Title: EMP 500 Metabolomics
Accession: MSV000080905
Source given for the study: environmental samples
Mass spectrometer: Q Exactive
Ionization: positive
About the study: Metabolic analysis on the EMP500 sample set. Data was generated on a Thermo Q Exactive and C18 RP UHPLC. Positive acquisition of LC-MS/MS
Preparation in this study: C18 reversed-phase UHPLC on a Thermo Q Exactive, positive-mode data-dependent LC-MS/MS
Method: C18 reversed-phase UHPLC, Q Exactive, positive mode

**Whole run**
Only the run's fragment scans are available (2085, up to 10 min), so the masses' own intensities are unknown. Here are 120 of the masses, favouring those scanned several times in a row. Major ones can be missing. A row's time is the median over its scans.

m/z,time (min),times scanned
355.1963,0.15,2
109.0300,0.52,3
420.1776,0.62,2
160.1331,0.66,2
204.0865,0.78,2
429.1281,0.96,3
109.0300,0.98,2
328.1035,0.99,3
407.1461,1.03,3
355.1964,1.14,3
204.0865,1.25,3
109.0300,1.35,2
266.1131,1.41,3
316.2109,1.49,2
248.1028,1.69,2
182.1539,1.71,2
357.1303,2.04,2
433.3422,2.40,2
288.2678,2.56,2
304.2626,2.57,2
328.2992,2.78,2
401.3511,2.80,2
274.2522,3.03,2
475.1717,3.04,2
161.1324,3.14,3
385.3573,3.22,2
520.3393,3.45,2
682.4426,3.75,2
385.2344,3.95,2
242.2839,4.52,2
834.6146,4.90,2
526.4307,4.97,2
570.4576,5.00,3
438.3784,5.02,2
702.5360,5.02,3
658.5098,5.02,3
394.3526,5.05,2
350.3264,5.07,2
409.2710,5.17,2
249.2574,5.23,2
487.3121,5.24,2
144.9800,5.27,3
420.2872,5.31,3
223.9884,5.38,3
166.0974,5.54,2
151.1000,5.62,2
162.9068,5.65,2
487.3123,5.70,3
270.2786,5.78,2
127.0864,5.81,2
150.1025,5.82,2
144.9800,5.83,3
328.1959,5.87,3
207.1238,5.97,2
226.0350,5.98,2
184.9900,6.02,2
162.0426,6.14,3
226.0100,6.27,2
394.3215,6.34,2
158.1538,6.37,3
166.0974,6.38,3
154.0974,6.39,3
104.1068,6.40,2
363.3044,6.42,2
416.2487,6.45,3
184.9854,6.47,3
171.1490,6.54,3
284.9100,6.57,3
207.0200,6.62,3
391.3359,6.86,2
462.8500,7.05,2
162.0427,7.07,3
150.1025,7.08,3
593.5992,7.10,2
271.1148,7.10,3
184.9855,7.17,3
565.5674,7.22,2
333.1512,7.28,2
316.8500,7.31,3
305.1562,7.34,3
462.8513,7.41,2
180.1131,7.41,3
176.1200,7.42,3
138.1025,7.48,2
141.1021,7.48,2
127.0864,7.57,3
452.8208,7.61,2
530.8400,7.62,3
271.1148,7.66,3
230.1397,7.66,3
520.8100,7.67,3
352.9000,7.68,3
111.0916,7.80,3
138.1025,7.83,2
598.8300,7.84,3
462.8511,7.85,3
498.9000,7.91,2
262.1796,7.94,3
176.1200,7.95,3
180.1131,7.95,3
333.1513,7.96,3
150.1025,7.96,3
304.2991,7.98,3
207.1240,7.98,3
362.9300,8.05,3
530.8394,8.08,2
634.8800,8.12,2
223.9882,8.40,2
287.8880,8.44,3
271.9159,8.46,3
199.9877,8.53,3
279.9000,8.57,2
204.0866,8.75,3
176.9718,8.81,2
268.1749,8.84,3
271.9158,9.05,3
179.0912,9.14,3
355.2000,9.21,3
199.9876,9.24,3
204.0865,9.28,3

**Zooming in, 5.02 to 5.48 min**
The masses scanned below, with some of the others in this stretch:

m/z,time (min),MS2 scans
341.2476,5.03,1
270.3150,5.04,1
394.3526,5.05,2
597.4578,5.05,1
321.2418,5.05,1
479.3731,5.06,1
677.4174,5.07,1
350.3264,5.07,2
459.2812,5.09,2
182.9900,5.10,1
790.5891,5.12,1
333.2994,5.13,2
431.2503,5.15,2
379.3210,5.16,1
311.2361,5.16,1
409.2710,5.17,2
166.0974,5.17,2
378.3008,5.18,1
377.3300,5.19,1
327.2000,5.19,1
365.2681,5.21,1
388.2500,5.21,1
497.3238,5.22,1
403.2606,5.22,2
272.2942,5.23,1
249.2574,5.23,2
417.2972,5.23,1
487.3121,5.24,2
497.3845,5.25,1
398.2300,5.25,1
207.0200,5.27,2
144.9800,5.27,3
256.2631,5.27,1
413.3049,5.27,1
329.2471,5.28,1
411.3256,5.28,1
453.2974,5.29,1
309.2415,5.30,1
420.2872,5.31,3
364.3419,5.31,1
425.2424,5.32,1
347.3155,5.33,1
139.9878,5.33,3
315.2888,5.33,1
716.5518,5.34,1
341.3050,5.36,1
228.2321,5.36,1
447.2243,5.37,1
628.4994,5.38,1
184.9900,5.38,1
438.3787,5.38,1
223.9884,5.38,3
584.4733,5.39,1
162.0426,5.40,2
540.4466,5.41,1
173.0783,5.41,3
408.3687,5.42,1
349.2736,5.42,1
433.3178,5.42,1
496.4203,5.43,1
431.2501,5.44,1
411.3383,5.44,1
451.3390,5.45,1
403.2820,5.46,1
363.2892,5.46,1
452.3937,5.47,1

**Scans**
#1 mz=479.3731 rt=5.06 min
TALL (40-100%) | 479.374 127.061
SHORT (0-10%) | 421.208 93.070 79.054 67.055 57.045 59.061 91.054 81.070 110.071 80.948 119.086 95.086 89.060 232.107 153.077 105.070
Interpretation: Ion formula C29H51O5+; adduct and structure open. This scan alone may not settle the call.

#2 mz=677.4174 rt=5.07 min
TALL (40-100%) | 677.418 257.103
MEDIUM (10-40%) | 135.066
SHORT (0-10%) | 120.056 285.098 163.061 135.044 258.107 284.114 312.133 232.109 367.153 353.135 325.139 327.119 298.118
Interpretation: Fragments with one fitting formula: 135.066 C6H7N4+, 120.056 C6H6N3+.

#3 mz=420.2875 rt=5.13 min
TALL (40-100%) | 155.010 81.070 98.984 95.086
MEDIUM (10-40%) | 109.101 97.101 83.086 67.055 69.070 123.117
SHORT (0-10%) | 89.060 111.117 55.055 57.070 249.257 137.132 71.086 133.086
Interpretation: Tentative composition C28H38NO2+. This scan alone may not settle the call. Estimated probability 0.66.
Peak assignments: 55.055 C4H7+; 57.070 C4H9+; 67.055 C5H7+; 69.070 C5H9+; 71.086 C5H11+; 81.070 C6H9+; 83.086 C6H11+; 95.086 C7H11+; 97.101 C7H13+; 109.101 C8H13+; 111.117 C8H15+; 123.117 C9H15+; 137.132 C10H17+; 249.257 C18H33+

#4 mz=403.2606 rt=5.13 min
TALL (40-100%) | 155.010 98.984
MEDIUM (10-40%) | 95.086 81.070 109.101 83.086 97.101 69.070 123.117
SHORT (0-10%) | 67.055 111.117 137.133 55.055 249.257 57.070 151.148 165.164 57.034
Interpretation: Fragments with one fitting formula: 137.133 C10H17+, 123.117 C9H15+, 111.117 C8H15+, 109.101 C8H13+, 97.101 C7H13+, 95.086 C7H11+, 83.086 C6H11+, 81.070 C6H9+, 69.070 C5H9+, 67.055 C5H7+, 55.055 C4H7+. Candidate ion formulas, none certain: C21H40O5P+ 0.21.

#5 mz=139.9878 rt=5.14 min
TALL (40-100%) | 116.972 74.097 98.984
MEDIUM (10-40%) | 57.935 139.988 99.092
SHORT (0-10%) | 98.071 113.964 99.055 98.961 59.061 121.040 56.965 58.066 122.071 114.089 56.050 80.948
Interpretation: Probably not a sample metabolite as such: nickel adduct ion, NiC4H6N2+. Estimated probability 0.60.

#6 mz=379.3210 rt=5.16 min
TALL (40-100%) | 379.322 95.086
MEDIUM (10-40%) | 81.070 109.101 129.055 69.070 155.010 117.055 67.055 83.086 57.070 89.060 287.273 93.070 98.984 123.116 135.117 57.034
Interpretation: Tentative composition C24H43O3+. Estimated probability 0.90.
Peak assignments: 57.034 C3H5O+; 57.070 C4H9+; 67.055 C5H7+; 69.070 C5H9+; 81.070 C6H9+; 83.086 C6H11+; 93.070 C7H9+; 95.086 C7H11+; 109.101 C8H13+; 117.055 C5H9O3+; 123.116 C9H15+; 129.055 C6H9O3+; 135.117 C10H15+; 287.273 C21H35+ (C3H8O3 lost); 379.322 precursor

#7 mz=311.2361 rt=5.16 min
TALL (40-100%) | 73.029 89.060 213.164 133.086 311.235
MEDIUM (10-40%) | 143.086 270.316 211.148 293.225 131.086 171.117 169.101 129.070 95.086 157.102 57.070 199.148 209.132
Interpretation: Ion formula C22H31O+; adduct and structure open. This scan alone may not settle the call. Estimated probability 0.97.
Peak assignments: 57.070 C4H9+; 95.086 C7H11+; 129.070 C10H9+; 131.086 C10H11+; 143.086 C11H11+; 157.102 C12H13+; 169.101 C13H13+; 171.117 C13H15+; 199.148 C15H19+; 209.132 C16H17+; 211.148 C16H19+; 213.164 C16H21+ (C6H10O lost); 293.225 C22H29+ (H2O lost); 311.235 precursor

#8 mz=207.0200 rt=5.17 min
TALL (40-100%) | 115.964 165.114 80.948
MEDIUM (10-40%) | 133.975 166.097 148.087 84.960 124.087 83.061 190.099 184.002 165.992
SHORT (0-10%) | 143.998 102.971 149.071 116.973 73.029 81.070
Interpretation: Not annotated.

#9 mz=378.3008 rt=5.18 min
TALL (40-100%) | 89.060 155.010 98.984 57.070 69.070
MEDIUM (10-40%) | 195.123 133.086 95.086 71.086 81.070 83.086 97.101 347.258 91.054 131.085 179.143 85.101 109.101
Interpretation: Tentative composition C23H40NO3+. Estimated probability 0.83.
Peak assignments: 57.070 C4H9+; 69.070 C5H9+; 71.086 C5H11+; 81.070 C6H9+; 83.086 C6H11+; 85.101 C6H13+; 91.054 C7H7+; 95.086 C7H11+; 97.101 C7H13+; 109.101 C8H13+; 131.085 C10H11+; 179.143 C12H19O+; 347.258 C22H35O3+ (CH5N lost)

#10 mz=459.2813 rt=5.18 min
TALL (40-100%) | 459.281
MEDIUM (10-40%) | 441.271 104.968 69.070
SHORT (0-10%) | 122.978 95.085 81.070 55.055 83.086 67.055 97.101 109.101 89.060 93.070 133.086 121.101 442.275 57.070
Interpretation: [M+H]+ of C20H42O11, probably decaethylene glycol, OCCOCCOCCOCCOCCOCCOCCOCCOCCOCCO. Estimated probability 0.75. Likely class: Organooxygen compounds. This scan alone may not settle the call.
Peak assignments: 55.055 C4H7+; 57.070 C4H9+; 67.055 C5H7+; 69.070 C5H9+; 81.070 C6H9+; 83.086 C6H11+; 89.060 C4H9O2+ (piece *CCOCCO); 93.070 C7H9+; 95.085 C7H11+; 97.101 C7H13+; 109.101 C8H13+; 121.101 C9H13+; 133.086 C6H13O3+ (piece *CCOCCOCCO); 441.271 C20H41O10+ (H2O lost); 459.281 precursor
Ranked candidates for C20H42O11 [M+H]+: 0.75 decaethylene glycol, OCCOCCOCCOCCOCCOCCOCCOCCOCCOCCO; 0.25 not listed

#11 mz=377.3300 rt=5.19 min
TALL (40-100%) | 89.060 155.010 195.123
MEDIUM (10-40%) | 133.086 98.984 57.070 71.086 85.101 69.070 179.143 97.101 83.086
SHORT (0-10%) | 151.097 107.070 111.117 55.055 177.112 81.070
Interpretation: Fragments with one fitting formula: 133.086 C6H13O3+, 111.117 C8H15+, 107.070 C4H11O3+, 97.101 C7H13+, 89.060 C4H9O2+, 85.101 C6H13+, 83.086 C6H11+, 71.086 C5H11+, 69.070 C5H9+, 57.070 C4H9+, 55.055 C4H7+.

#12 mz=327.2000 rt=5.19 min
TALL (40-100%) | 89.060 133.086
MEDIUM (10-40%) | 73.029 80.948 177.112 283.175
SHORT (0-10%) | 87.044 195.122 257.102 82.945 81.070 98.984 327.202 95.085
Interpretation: [M+H]+ of C14H30O8, probably heptaethylene glycol, OCCOCCOCCOCCOCCOCCOCCO. Estimated probability 0.73. Likely class: Organooxygen compounds.
Peak assignments: 73.029 C3H5O2+; 87.044 C4H7O2+; 89.060 C4H9O2+ (piece *CCOCCO); 133.086 C6H13O3+ (piece *CCOCCOCCO); 177.112 C8H17O4+ (piece *CCOCCOCCOCCO); 283.175 C12H27O7+ (C2H4O lost); 327.202 precursor
Ranked candidates for C14H30O8 [M+H]+: 0.73 heptaethylene glycol, OCCOCCOCCOCCOCCOCCOCCO; 0.27 not listed

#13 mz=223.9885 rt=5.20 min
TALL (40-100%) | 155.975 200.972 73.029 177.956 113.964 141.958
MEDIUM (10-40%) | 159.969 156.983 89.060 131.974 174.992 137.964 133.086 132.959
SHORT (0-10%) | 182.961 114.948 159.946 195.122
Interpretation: Reads as inorganic or metal-containing ion. Estimated probability 0.80.

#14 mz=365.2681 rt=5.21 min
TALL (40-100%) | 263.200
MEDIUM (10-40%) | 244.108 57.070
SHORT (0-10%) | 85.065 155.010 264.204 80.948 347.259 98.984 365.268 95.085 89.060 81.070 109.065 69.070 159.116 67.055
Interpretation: C22H37O4+; most likely C22H36O4 as [M+H]+. No structure assigned. Estimated probability 0.73.
Peak assignments: 57.070 C4H9+; 85.065 C5H9O+; 95.085 C7H11+; 263.200 C17H27O2+; 347.259 C22H35O3+ (H2O lost); 365.268 precursor

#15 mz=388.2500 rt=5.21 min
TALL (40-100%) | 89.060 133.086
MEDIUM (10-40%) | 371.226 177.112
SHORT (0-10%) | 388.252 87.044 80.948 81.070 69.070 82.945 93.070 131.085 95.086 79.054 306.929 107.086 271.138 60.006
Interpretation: Tentative composition C23H34NO4+. This scan alone may not settle the call. Estimated probability 0.62.
Peak assignments: 81.070 C6H9+; 87.044 C4H7O2+; 388.252 precursor

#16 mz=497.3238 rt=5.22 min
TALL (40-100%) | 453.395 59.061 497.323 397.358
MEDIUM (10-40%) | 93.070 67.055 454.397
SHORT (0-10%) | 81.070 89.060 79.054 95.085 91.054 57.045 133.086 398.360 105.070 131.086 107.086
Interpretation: Ion formula C29H46NaO5+; adduct and structure open. This scan alone may not settle the call. Some main peaks are unassigned, so the spectrum may be mixed.

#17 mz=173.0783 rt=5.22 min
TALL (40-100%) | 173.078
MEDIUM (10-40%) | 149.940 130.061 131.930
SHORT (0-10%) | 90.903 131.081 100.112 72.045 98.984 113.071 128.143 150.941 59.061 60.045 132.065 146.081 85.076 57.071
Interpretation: Tentative composition C6H14NaO4+. Another ion of the same compound would help confirm this.

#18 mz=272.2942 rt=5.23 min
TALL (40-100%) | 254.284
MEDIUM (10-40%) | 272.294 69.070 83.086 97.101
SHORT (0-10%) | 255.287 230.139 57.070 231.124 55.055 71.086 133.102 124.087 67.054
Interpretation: A weak lead: SPB 17:0;O, C17H37NO, [M+H]+. Estimated probability 0.78.
Peak assignments: 55.055 C4H7+; 57.070 C4H9+; 69.070 C5H9+; 71.086 C5H11+; 83.086 C6H11+; 97.101 C7H13+; 254.284 C17H36N+ (H2O lost); 272.294 precursor

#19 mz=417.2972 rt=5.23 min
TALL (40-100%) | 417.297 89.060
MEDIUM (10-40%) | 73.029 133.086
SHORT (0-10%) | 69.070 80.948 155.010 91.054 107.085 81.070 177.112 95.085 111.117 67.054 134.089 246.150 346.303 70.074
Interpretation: Tentative composition C24H42NaO4+. Another ion of the same compound would help confirm this. Estimated probability 0.60.
Peak assignments: 67.054 C5H7+; 69.070 C5H9+; 73.029 C3H5O2+; 81.070 C6H9+; 91.054 C7H7+; 95.085 C7H11+; 107.085 C8H11+; 111.117 C8H15+; 417.297 precursor

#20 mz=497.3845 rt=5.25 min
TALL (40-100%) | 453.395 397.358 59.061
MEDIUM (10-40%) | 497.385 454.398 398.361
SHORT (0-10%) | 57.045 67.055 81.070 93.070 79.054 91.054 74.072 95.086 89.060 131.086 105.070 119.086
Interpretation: Precursor loses CO2 to 453.395. Fragments with one fitting formula: 131.086 C10H11+, 105.070 C8H9+, 95.086 C7H11+, 93.070 C7H9+, 91.054 C7H7+, 89.060 C4H9O2+, 81.070 C6H9+, 79.054 C6H7+, 74.072 C2H8N3+, 67.055 C5H7+, 59.061 C2H7N2+, 57.045 C2H5N2+.

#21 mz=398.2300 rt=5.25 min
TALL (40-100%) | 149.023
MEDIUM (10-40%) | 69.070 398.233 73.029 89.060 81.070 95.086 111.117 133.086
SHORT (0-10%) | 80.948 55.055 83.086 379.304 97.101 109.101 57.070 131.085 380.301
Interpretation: Fragments with one fitting formula: 133.086 C6H13O3+, 111.117 C8H15+, 109.101 C8H13+, 97.101 C7H13+, 95.086 C7H11+, 89.060 C4H9O2+, 83.086 C6H11+, 81.070 C6H9+, 73.029 C3H5O2+, 69.070 C5H9+, 55.055 C4H7+.

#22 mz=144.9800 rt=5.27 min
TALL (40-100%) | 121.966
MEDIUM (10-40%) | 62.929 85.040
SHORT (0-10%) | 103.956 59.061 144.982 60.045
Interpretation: Reads as inorganic or metal-containing ion. This scan alone may not settle the call. Estimated probability 0.78.

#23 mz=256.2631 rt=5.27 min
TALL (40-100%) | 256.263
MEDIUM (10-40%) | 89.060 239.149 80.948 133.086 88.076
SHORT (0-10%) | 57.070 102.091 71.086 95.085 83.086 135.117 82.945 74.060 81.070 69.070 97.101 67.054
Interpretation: Ion formula C16H34NO+; adduct and structure open.

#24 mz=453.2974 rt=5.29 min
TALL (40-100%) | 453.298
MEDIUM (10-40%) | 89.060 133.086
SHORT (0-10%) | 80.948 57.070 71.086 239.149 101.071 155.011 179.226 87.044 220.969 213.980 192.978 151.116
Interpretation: C27H42NaO4+; most likely C27H42O4 as [M+Na]+. No structure assigned. Another ion of the same compound would help confirm this. Estimated probability 0.71.
Peak assignments: 57.070 C4H9+; 71.086 C5H11+; 87.044 C4H7O2+; 453.298 precursor

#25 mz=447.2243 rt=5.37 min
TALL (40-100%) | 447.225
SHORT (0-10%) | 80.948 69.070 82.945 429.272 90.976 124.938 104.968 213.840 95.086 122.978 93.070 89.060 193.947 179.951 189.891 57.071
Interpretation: Fragments with one fitting formula: 95.086 C7H11+, 93.070 C7H9+, 89.060 C4H9O2+, 69.070 C5H9+, 57.071 C4H9+.

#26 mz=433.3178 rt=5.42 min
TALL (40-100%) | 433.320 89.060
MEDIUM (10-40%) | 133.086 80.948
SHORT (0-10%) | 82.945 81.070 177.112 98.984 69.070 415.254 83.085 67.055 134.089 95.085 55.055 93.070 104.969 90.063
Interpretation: Fragments with one fitting formula: 133.086 C6H13O3+, 95.085 C7H11+, 93.070 C7H9+, 89.060 C4H9O2+, 83.085 C6H11+, 81.070 C6H9+, 69.070 C5H9+, 67.055 C5H7+, 55.055 C4H7+.

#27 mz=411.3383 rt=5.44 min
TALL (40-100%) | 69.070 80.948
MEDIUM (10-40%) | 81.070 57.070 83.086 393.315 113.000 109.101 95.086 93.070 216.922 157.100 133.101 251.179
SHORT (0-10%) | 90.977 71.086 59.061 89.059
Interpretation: Fragments with one fitting formula: 133.101 C10H13+, 109.101 C8H13+, 95.086 C7H11+, 93.070 C7H9+, 89.059 C4H9O2+, 83.086 C6H11+, 81.070 C6H9+, 71.086 C5H11+, 69.070 C5H9+, 59.061 C2H7N2+, 57.070 C4H9+.

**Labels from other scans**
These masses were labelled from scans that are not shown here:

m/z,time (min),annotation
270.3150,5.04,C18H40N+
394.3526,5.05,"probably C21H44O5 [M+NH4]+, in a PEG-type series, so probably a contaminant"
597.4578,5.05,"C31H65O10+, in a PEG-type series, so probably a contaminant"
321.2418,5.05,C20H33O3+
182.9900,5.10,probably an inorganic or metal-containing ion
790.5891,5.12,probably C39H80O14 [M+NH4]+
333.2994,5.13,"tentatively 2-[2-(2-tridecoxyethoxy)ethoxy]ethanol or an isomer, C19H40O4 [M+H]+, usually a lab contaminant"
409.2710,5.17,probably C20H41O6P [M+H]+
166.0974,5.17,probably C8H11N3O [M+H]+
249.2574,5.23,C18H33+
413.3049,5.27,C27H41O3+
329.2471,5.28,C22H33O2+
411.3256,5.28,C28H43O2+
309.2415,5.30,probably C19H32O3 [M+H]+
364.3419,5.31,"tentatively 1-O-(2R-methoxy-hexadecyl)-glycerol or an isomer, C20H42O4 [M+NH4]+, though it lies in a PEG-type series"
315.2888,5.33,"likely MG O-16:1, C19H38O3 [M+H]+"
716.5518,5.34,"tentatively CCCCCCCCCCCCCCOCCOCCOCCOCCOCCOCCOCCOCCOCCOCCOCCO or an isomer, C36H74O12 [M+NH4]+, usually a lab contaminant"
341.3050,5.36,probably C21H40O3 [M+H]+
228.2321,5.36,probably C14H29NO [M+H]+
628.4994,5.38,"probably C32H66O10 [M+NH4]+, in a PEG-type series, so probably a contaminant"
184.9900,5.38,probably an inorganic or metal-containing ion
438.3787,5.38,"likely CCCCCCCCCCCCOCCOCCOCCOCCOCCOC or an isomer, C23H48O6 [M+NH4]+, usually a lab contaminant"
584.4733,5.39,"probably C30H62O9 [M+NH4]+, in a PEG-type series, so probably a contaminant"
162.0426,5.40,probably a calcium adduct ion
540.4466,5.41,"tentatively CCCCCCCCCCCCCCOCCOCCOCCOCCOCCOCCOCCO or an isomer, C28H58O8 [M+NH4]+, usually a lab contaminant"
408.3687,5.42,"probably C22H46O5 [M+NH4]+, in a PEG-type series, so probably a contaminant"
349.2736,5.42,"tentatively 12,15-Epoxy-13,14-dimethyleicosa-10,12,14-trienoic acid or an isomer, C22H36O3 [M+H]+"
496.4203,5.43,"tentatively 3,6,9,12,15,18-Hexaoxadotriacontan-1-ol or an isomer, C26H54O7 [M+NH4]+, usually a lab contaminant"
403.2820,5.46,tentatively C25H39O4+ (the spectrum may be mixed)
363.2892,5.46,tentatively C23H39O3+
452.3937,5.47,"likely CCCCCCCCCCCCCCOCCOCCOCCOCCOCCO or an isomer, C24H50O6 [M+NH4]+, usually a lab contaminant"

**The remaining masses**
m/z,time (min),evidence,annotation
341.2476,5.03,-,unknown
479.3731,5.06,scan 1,probably C29H51O5+
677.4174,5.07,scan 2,unknown
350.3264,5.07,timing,"probably [M+NH4]+ of the molecule that gives 333.2994 (tentatively 2-[2-(2-tridecoxyethoxy)ethoxy]ethanol or an isomer), usually a lab contaminant"
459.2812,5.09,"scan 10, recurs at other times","likely decaethylene glycol, C20H42O11 [M+H]+, usually a lab contaminant (perhaps background, or a peak's tail)"
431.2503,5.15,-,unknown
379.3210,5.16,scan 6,tentatively C24H43O3+
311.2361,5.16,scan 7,probably C22H31O+
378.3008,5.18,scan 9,tentatively C23H40NO3+
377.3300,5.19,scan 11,unknown
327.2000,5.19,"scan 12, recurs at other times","likely heptaethylene glycol, C14H30O8 [M+H]+, usually a lab contaminant (perhaps background, or a peak's tail)"
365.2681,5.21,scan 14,probably C22H36O4 [M+H]+
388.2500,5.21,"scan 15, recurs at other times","tentatively C23H34NO4+ (perhaps background, or a peak's tail)"
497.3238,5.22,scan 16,probably C29H46NaO5+ (the spectrum may be mixed)
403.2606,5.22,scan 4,unknown
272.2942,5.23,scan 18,"tentatively SPB 17:0;O, C17H37NO [M+H]+"
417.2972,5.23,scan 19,tentatively C24H42NaO4+
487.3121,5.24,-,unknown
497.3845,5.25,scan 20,unknown
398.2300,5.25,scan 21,unknown
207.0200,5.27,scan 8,unknown
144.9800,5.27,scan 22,probably an inorganic or metal-containing ion
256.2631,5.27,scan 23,probably C16H34NO+
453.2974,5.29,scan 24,probably C27H42O4 [M+Na]+
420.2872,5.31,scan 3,tentatively C28H38NO2+
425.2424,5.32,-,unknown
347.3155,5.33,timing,"probably [M+H]+ of the molecule that gives 364.3419 (tentatively 1-O-(2R-methoxy-hexadecyl)-glycerol or an isomer), though it lies in a PEG-type series"
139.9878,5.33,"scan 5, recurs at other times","probably a nickel adduct ion (perhaps background, or a peak's tail)"
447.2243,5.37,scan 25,unknown
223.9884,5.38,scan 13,probably an inorganic or metal-containing ion
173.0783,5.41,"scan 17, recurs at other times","tentatively C6H14NaO4+ (perhaps background, or a peak's tail)"
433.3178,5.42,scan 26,unknown
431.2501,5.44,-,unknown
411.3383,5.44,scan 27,unknown
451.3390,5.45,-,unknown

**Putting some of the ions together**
- At 5.13 min, 2 masses probably come from one molecule, tentatively 2-[2-(2-tridecoxyethoxy)ethoxy]ethanol or an isomer (C19H40O4), usually a lab contaminant: 333.2994 [M+H]+ and 350.3264 [M+NH4]+.
- At 5.31 min, 2 masses probably come from one molecule, tentatively 1-O-(2R-methoxy-hexadecyl)-glycerol or an isomer (C20H42O4), though it lies in a PEG-type series: 364.3419 [M+NH4]+ and 347.3155 [M+H]+.